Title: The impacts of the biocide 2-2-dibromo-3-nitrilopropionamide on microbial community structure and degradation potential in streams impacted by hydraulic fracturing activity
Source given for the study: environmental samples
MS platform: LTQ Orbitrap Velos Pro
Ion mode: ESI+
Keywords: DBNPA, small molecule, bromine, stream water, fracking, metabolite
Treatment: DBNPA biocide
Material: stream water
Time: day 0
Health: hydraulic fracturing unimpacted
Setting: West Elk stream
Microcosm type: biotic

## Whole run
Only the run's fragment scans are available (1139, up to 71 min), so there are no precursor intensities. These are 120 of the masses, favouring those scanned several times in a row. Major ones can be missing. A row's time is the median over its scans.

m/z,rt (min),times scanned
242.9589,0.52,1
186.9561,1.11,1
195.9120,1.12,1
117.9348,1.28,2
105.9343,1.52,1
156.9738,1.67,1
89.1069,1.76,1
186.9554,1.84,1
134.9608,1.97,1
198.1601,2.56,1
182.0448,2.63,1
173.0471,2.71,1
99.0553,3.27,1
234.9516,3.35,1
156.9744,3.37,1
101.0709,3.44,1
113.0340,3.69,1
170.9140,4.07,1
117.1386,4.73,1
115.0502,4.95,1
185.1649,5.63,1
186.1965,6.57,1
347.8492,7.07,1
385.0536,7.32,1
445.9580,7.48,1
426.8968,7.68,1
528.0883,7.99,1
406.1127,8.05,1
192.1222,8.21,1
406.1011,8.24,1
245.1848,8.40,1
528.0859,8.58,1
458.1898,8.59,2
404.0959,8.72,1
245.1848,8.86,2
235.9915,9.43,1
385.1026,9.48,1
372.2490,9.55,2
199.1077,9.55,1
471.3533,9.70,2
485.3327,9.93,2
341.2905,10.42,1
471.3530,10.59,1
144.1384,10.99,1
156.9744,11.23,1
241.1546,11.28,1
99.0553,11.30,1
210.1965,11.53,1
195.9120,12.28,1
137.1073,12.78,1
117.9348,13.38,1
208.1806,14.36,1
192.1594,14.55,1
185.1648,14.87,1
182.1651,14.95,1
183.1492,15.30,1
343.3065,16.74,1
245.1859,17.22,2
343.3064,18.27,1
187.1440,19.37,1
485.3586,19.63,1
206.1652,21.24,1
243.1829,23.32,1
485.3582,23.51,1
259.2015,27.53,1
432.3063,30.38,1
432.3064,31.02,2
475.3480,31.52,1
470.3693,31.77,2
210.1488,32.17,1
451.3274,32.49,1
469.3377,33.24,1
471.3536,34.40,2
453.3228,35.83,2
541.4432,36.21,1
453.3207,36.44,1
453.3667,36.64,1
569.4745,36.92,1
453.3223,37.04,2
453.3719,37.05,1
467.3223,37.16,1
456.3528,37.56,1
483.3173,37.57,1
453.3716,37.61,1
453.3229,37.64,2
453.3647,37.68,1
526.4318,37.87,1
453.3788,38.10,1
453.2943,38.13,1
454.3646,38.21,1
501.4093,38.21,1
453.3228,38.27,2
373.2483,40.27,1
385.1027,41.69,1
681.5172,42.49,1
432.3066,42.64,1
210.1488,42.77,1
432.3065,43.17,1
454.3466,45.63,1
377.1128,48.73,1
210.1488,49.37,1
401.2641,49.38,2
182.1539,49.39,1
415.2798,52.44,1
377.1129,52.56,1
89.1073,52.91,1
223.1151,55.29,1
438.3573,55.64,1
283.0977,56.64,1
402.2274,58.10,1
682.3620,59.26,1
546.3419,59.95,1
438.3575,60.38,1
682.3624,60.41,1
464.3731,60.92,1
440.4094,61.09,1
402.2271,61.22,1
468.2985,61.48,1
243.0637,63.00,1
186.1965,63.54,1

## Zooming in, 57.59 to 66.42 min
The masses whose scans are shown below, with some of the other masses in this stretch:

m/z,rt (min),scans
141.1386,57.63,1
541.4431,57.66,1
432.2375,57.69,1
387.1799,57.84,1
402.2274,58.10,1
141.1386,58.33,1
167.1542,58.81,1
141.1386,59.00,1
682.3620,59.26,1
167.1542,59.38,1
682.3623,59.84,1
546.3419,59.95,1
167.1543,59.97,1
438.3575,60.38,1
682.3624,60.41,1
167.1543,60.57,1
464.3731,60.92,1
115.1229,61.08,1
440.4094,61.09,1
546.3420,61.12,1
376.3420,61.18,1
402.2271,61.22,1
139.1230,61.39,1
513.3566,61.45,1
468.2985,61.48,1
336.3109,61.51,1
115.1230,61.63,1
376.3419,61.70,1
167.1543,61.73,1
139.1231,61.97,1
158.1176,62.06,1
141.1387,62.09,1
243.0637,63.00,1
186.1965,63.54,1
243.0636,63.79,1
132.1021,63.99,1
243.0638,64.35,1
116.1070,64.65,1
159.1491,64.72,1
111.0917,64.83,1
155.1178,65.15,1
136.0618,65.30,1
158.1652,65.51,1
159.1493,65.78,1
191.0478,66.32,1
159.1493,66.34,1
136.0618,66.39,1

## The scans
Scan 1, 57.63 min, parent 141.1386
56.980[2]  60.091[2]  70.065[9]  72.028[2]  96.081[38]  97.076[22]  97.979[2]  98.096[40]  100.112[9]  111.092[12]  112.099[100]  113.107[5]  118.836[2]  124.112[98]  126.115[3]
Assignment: C8H17N2+; most likely C8H16N2 as [M+H]+. No structure assigned.
Peak assignments: 124.112 C8H14N+ loss of NH3; 113.107 C6H13N2+ loss of C2H4; 111.092 C6H11N2+ loss of C2H6; 100.112 C6H14N+ loss of C2H3N; 98.096 C6H12N+ loss of C2H5N; 97.076 C5H9N2+ loss of C3H8; 96.081 C6H10N+ loss of C2H7N; 70.065 C4H8N+ loss of C4H9N

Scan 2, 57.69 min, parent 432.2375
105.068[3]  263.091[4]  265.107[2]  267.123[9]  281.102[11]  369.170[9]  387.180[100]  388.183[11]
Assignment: Losses from the precursor: C2H7N to 387.180. Tentative formulas, best first: C24H34NO6+ 0.54. If C24H34NO6+: peaks explained: 387.180 C22H27O6+, 369.170 C22H25O5+, 281.102 C14H17O6+, 267.123 C14H19O5+. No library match.

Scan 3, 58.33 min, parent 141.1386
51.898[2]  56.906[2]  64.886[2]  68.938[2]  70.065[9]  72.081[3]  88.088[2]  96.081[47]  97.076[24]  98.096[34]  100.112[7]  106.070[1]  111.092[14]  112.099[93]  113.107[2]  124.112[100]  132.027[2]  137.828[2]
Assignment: C8H17N2+; most likely C8H16N2 as [M+H]+. No structure assigned.
Peak assignments: 124.112 C8H14N+ loss of NH3; 111.092 C6H11N2+ loss of C2H6; 100.112 C6H14N+ loss of C2H3N; 98.096 C6H12N+ loss of C2H5N; 97.076 C5H9N2+ loss of C3H8; 96.081 C6H10N+ loss of C2H7N; 70.065 C4H8N+ loss of C4H9N

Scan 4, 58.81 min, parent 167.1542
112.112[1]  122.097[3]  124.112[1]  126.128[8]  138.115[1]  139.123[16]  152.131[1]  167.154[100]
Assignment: Composition C10H19N2+; not identified further.
Peak assignments: 167.154 precursor; 139.123 C8H15N2+ loss of C2H4; 126.128 C8H16N+ loss of C2H3N; 124.112 C8H14N+ loss of C2H5N; 122.097 C8H12N+ loss of C2H7N

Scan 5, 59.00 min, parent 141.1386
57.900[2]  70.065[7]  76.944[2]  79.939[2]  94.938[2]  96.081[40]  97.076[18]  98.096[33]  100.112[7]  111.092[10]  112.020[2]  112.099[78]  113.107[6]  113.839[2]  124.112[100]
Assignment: C8H17N2+; most likely C8H16N2 as [M+H]+. No structure assigned.
Peak assignments: 124.112 C8H14N+ loss of NH3; 113.107 C6H13N2+ loss of C2H4; 111.092 C6H11N2+ loss of C2H6; 100.112 C6H14N+ loss of C2H3N; 98.096 C6H12N+ loss of C2H5N; 97.076 C5H9N2+ loss of C3H8; 96.081 C6H10N+ loss of C2H7N; 70.065 C4H8N+ loss of C4H9N

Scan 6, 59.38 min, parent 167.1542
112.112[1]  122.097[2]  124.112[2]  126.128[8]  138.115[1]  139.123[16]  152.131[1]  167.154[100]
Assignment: Composition C10H19N2+; not identified further.
Peak assignments: 167.154 precursor; 139.123 C8H15N2+ loss of C2H4; 126.128 C8H16N+ loss of C2H3N; 124.112 C8H14N+ loss of C2H5N; 122.097 C8H12N+ loss of C2H7N; 112.112 C7H14N+ loss of C3H5N

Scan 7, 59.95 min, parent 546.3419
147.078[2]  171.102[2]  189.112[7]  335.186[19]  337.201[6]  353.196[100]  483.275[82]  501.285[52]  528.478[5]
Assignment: Losses from the precursor: C2H7N to 501.285. Tentative formulas, best first: C31H48NO7+ 0.57. If C31H48NO7+: fragment formulas: 501.285 C29H41O7+, 483.275 C29H39O6+, 353.196 C19H29O6+, 337.201 C19H29O5+, 335.186 C19H27O5+, 189.112 C9H17O4+. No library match.

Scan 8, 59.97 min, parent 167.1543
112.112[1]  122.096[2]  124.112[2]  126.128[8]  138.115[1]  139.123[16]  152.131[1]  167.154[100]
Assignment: Composition C10H19N2+; not identified further.
Peak assignments: 167.154 precursor; 139.123 C8H15N2+ loss of C2H4; 126.128 C8H16N+ loss of C2H3N; 124.112 C8H14N+ loss of C2H5N; 122.096 C8H12N+ loss of C2H7N; 112.112 C7H14N+ loss of C3H5N

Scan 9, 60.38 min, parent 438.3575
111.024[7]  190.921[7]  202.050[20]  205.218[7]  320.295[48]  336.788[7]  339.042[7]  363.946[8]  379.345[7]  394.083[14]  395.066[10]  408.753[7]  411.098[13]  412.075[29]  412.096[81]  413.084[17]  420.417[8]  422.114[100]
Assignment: Best ion formula, uncertain: C26H48NO4+. Much of the strong signal is not assigned to this ion.

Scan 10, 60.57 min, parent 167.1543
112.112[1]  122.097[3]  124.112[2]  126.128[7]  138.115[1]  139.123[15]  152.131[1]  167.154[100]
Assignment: Composition C10H19N2+; not identified further.
Peak assignments: 167.154 precursor; 139.123 C8H15N2+ loss of C2H4; 126.128 C8H16N+ loss of C2H3N; 124.112 C8H14N+ loss of C2H5N; 122.097 C8H12N+ loss of C2H7N

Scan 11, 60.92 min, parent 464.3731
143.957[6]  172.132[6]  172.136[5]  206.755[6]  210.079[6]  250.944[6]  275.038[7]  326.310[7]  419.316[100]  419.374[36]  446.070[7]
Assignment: Best ion formula, uncertain: C28H50NO4+.
Peak assignments: 419.374 C27H49NO2+•; 419.316 C26H43O4+ loss of C2H7N; 172.132 C9H18NO2+

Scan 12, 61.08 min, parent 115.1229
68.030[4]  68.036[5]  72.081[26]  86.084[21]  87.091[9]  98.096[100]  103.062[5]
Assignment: C6H15N2+; most likely C6H14N2 as [M+H]+. No structure assigned.
Peak assignments: 98.096 C6H12N+ loss of NH3; 87.091 C4H11N2+ loss of C2H4; 72.081 C4H10N+ loss of C2H5N

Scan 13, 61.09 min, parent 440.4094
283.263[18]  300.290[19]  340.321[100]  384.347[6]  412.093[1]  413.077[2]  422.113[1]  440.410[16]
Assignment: C27H54NO3+; most likely C27H53NO3 as [M+H]+. No structure assigned.
Ranked candidates for C27H53NO3 [M+H]+: CCCCCCCCCCCCCCCC(=O)OCCN1C(C)(C)CC(O)CC1(C)C (in silico), p=0.20; not listed, p=0.80
Peak assignments: 440.410 precursor; 384.347 C23H46NO3+ loss of C4H8; 340.321 C21H42NO2+; 300.290 C18H38NO2+; 283.263 C18H35O2+

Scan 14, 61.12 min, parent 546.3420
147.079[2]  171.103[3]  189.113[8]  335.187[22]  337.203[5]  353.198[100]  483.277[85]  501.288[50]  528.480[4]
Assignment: Tentative formulas, best first: C31H48NO7+ 0.56. If C31H48NO7+: fragments: 501.288 C29H41O7+, 483.277 C29H39O6+, 353.198 C19H29O6+, 337.203 C19H29O5+, 335.187 C19H27O5+, 189.113 C9H17O4+. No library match.

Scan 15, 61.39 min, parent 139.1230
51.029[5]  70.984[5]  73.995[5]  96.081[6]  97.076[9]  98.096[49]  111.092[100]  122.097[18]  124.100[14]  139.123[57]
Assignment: Composition C8H15N2+; not identified further.
Peak assignments: 139.123 precursor; 122.097 C8H12N+ loss of NH3; 111.092 C6H11N2+ loss of C2H4; 98.096 C6H12N+ loss of C2H3N; 97.076 C5H9N2+ loss of C3H6; 96.081 C6H10N+ loss of C2H5N

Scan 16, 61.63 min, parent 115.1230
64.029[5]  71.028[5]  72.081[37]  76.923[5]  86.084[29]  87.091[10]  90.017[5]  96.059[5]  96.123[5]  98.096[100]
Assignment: C6H15N2+; most likely C6H14N2 as [M+H]+. No structure assigned.
Peak assignments: 98.096 C6H12N+ loss of NH3; 87.091 C4H11N2+ loss of C2H4; 72.081 C4H10N+ loss of C2H5N

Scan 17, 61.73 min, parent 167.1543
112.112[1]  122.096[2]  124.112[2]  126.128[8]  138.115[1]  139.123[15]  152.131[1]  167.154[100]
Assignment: Composition C10H19N2+; not identified further.
Peak assignments: 167.154 precursor; 139.123 C8H15N2+ loss of C2H4; 126.128 C8H16N+ loss of C2H3N; 124.112 C8H14N+ loss of C2H5N; 122.096 C8H12N+ loss of C2H7N; 112.112 C7H14N+ loss of C3H5N

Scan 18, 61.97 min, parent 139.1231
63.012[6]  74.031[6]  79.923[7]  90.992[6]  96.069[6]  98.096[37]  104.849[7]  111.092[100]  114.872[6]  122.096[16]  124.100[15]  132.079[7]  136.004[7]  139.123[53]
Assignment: Composition C8H15N2+; not identified further.
Peak assignments: 139.123 precursor; 122.096 C8H12N+ loss of NH3; 111.092 C6H11N2+ loss of C2H4; 98.096 C6H12N+ loss of C2H3N

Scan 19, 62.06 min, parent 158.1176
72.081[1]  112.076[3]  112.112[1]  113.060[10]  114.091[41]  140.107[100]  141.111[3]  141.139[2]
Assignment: C8H16NO2+; most likely C8H15NO2 as [M+H]+. No structure assigned.
Peak assignments: 140.107 C8H14NO+ loss of H2O; 114.091 C6H12NO+ loss of C2H4O; 113.060 C6H9O2+ loss of C2H7N

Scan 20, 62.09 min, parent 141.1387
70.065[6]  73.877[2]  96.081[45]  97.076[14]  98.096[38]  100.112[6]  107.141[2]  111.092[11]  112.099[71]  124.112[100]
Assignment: C8H17N2+; most likely C8H16N2 as [M+H]+. No structure assigned.
Peak assignments: 124.112 C8H14N+ loss of NH3; 111.092 C6H11N2+ loss of C2H6; 100.112 C6H14N+ loss of C2H3N; 98.096 C6H12N+ loss of C2H5N; 97.076 C5H9N2+ loss of C3H8; 96.081 C6H10N+ loss of C2H7N; 70.065 C4H8N+ loss of C4H9N

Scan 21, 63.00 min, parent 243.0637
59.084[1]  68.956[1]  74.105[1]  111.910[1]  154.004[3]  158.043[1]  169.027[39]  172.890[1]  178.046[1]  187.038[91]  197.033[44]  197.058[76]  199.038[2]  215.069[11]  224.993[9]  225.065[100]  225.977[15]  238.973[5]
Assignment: Losses from the precursor: CO to 215.069, CH2O2 to 197.058. No confident formula. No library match.

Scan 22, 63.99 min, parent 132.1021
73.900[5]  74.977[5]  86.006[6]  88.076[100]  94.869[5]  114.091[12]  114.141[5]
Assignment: C6H14NO2+; most likely C6H13NO2 as [M+H]+. No structure assigned.
Peak assignments: 114.091 C6H12NO+ loss of H2O; 88.076 C4H10NO+ loss of C2H4O

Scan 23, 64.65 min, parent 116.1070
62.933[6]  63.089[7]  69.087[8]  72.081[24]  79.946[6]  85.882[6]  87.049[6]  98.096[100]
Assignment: Composition C6H14NO+; not identified further.
Peak assignments: 98.096 C6H12N+ loss of H2O; 72.081 C4H10N+ loss of C2H4O

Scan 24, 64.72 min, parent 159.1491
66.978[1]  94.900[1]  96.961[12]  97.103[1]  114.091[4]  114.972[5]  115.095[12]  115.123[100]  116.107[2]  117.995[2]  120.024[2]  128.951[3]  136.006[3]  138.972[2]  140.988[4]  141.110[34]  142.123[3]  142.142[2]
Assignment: C8H19N2O+; most likely C8H18N2O as [M+H]+. No structure assigned.
Peak assignments: 115.123 C6H15N2+ loss of C2H4O

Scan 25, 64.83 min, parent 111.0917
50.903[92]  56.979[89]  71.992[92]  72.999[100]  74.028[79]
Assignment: Best ion formula, uncertain: C6H11N2+. Much of the strong signal is not assigned to this ion.

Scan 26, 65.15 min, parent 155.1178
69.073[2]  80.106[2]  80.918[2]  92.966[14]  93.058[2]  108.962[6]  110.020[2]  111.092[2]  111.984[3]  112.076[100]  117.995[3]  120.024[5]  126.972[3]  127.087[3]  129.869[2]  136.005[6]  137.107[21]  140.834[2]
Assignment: Best ion formula, uncertain: C8H15N2O+. Another ion of the same compound would help confirm this.
Peak assignments: 137.107 C8H13N2+ loss of H2O; 112.076 C6H10NO+ loss of C2H5N

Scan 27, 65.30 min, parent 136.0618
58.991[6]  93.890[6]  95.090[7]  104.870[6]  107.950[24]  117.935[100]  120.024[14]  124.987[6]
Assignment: Best ion formula, uncertain: C5H6N5+. Much of the strong signal is not assigned to this ion.

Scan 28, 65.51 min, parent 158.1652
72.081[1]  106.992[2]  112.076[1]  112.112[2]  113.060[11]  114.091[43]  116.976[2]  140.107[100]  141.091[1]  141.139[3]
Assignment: Best ion formula, uncertain: C8H20N3+. This spectrum alone may not be enough to confirm it. Much of the strong signal is not assigned to this ion.

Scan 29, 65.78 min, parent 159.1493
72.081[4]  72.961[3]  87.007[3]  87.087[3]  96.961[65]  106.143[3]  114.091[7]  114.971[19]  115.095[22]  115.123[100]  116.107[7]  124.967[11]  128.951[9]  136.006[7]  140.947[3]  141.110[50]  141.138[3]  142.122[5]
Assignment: C8H19N2O+; most likely C8H18N2O as [M+H]+. No structure assigned. Much of the strong signal is not assigned to this ion.

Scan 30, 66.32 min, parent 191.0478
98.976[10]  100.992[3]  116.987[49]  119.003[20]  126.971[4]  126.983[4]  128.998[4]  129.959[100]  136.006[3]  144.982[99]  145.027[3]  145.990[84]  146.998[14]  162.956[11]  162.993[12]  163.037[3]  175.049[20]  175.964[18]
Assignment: Reads as metal adduct ion.

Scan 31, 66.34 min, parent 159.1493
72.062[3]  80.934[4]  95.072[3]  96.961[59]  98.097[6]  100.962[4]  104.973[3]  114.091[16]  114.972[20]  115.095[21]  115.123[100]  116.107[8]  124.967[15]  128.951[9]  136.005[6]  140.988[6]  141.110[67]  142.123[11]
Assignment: Best ion formula, uncertain: C8H19N2O+. Another ion of the same compound would help confirm this. Much of the strong signal is not assigned to this ion.

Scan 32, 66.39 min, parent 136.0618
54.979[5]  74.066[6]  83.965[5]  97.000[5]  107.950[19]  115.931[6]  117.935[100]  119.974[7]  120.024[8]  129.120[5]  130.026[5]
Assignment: Best ion formula, uncertain: C5H6N5+. Much of the strong signal is not assigned to this ion.

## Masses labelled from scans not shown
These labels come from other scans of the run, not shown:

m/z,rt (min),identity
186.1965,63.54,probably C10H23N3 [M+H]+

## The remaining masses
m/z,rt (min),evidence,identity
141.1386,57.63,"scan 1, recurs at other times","probably C8H16N2 [M+H]+ (perhaps background, or a peak's tail)"
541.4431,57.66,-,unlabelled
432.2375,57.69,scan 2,unlabelled
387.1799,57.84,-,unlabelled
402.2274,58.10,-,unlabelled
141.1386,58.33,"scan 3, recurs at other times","probably C8H16N2 [M+H]+ (perhaps background, or a peak's tail)"
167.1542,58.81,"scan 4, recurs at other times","C10H19N2+ (perhaps background, or a peak's tail)"
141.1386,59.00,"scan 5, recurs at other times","probably C8H16N2 [M+H]+ (perhaps background, or a peak's tail)"
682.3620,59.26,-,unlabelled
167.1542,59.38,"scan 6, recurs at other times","C10H19N2+ (perhaps background, or a peak's tail)"
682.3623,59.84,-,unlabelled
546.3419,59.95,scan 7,unlabelled
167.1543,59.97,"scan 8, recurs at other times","C10H19N2+ (perhaps background, or a peak's tail)"
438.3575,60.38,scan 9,tentatively C26H48NO4+ (the spectrum may be mixed)
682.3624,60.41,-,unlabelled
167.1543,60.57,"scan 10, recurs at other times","C10H19N2+ (perhaps background, or a peak's tail)"
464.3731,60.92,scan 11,tentatively C28H50NO4+
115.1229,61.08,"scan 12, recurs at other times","probably C6H14N2 [M+H]+ (perhaps background, or a peak's tail)"
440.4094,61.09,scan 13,probably C27H53NO3 [M+H]+
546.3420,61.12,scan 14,unlabelled
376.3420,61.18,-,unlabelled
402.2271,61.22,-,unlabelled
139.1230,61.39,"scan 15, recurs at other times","C8H15N2+ (perhaps background, or a peak's tail)"
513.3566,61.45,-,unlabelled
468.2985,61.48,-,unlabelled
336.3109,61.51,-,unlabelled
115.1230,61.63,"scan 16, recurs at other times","probably C6H14N2 [M+H]+ (perhaps background, or a peak's tail)"
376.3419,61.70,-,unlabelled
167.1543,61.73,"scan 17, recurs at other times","C10H19N2+ (perhaps background, or a peak's tail)"
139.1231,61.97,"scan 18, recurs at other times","C8H15N2+ (perhaps background, or a peak's tail)"
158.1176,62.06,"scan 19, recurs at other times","probably C8H15NO2 [M+H]+ (perhaps background, or a peak's tail)"
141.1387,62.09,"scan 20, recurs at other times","probably C8H16N2 [M+H]+ (perhaps background, or a peak's tail)"
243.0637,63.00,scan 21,unlabelled
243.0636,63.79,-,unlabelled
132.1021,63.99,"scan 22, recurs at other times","probably C6H13NO2 [M+H]+ (perhaps background, or a peak's tail)"
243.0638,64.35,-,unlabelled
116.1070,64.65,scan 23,C6H14NO+
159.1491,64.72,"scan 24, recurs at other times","probably C8H18N2O [M+H]+ (perhaps background, or a peak's tail)"
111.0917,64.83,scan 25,tentatively C6H11N2+ (the spectrum may be mixed)
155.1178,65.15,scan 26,tentatively C8H15N2O+
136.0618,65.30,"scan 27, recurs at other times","tentatively C5H6N5+ (the spectrum may be mixed) (perhaps background, or a peak's tail)"
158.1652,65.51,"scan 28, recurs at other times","tentatively C8H20N3+ (the spectrum may be mixed) (perhaps background, or a peak's tail)"
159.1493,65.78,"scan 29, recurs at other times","probably C8H18N2O [M+H]+ (the spectrum may be mixed) (perhaps background, or a peak's tail)"
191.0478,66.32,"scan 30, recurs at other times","probably a metal adduct ion (perhaps background, or a peak's tail)"
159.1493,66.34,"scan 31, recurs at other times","tentatively C8H19N2O+ (the spectrum may be mixed) (perhaps background, or a peak's tail)"
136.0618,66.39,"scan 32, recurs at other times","tentatively C5H6N5+ (the spectrum may be mixed) (perhaps background, or a peak's tail)"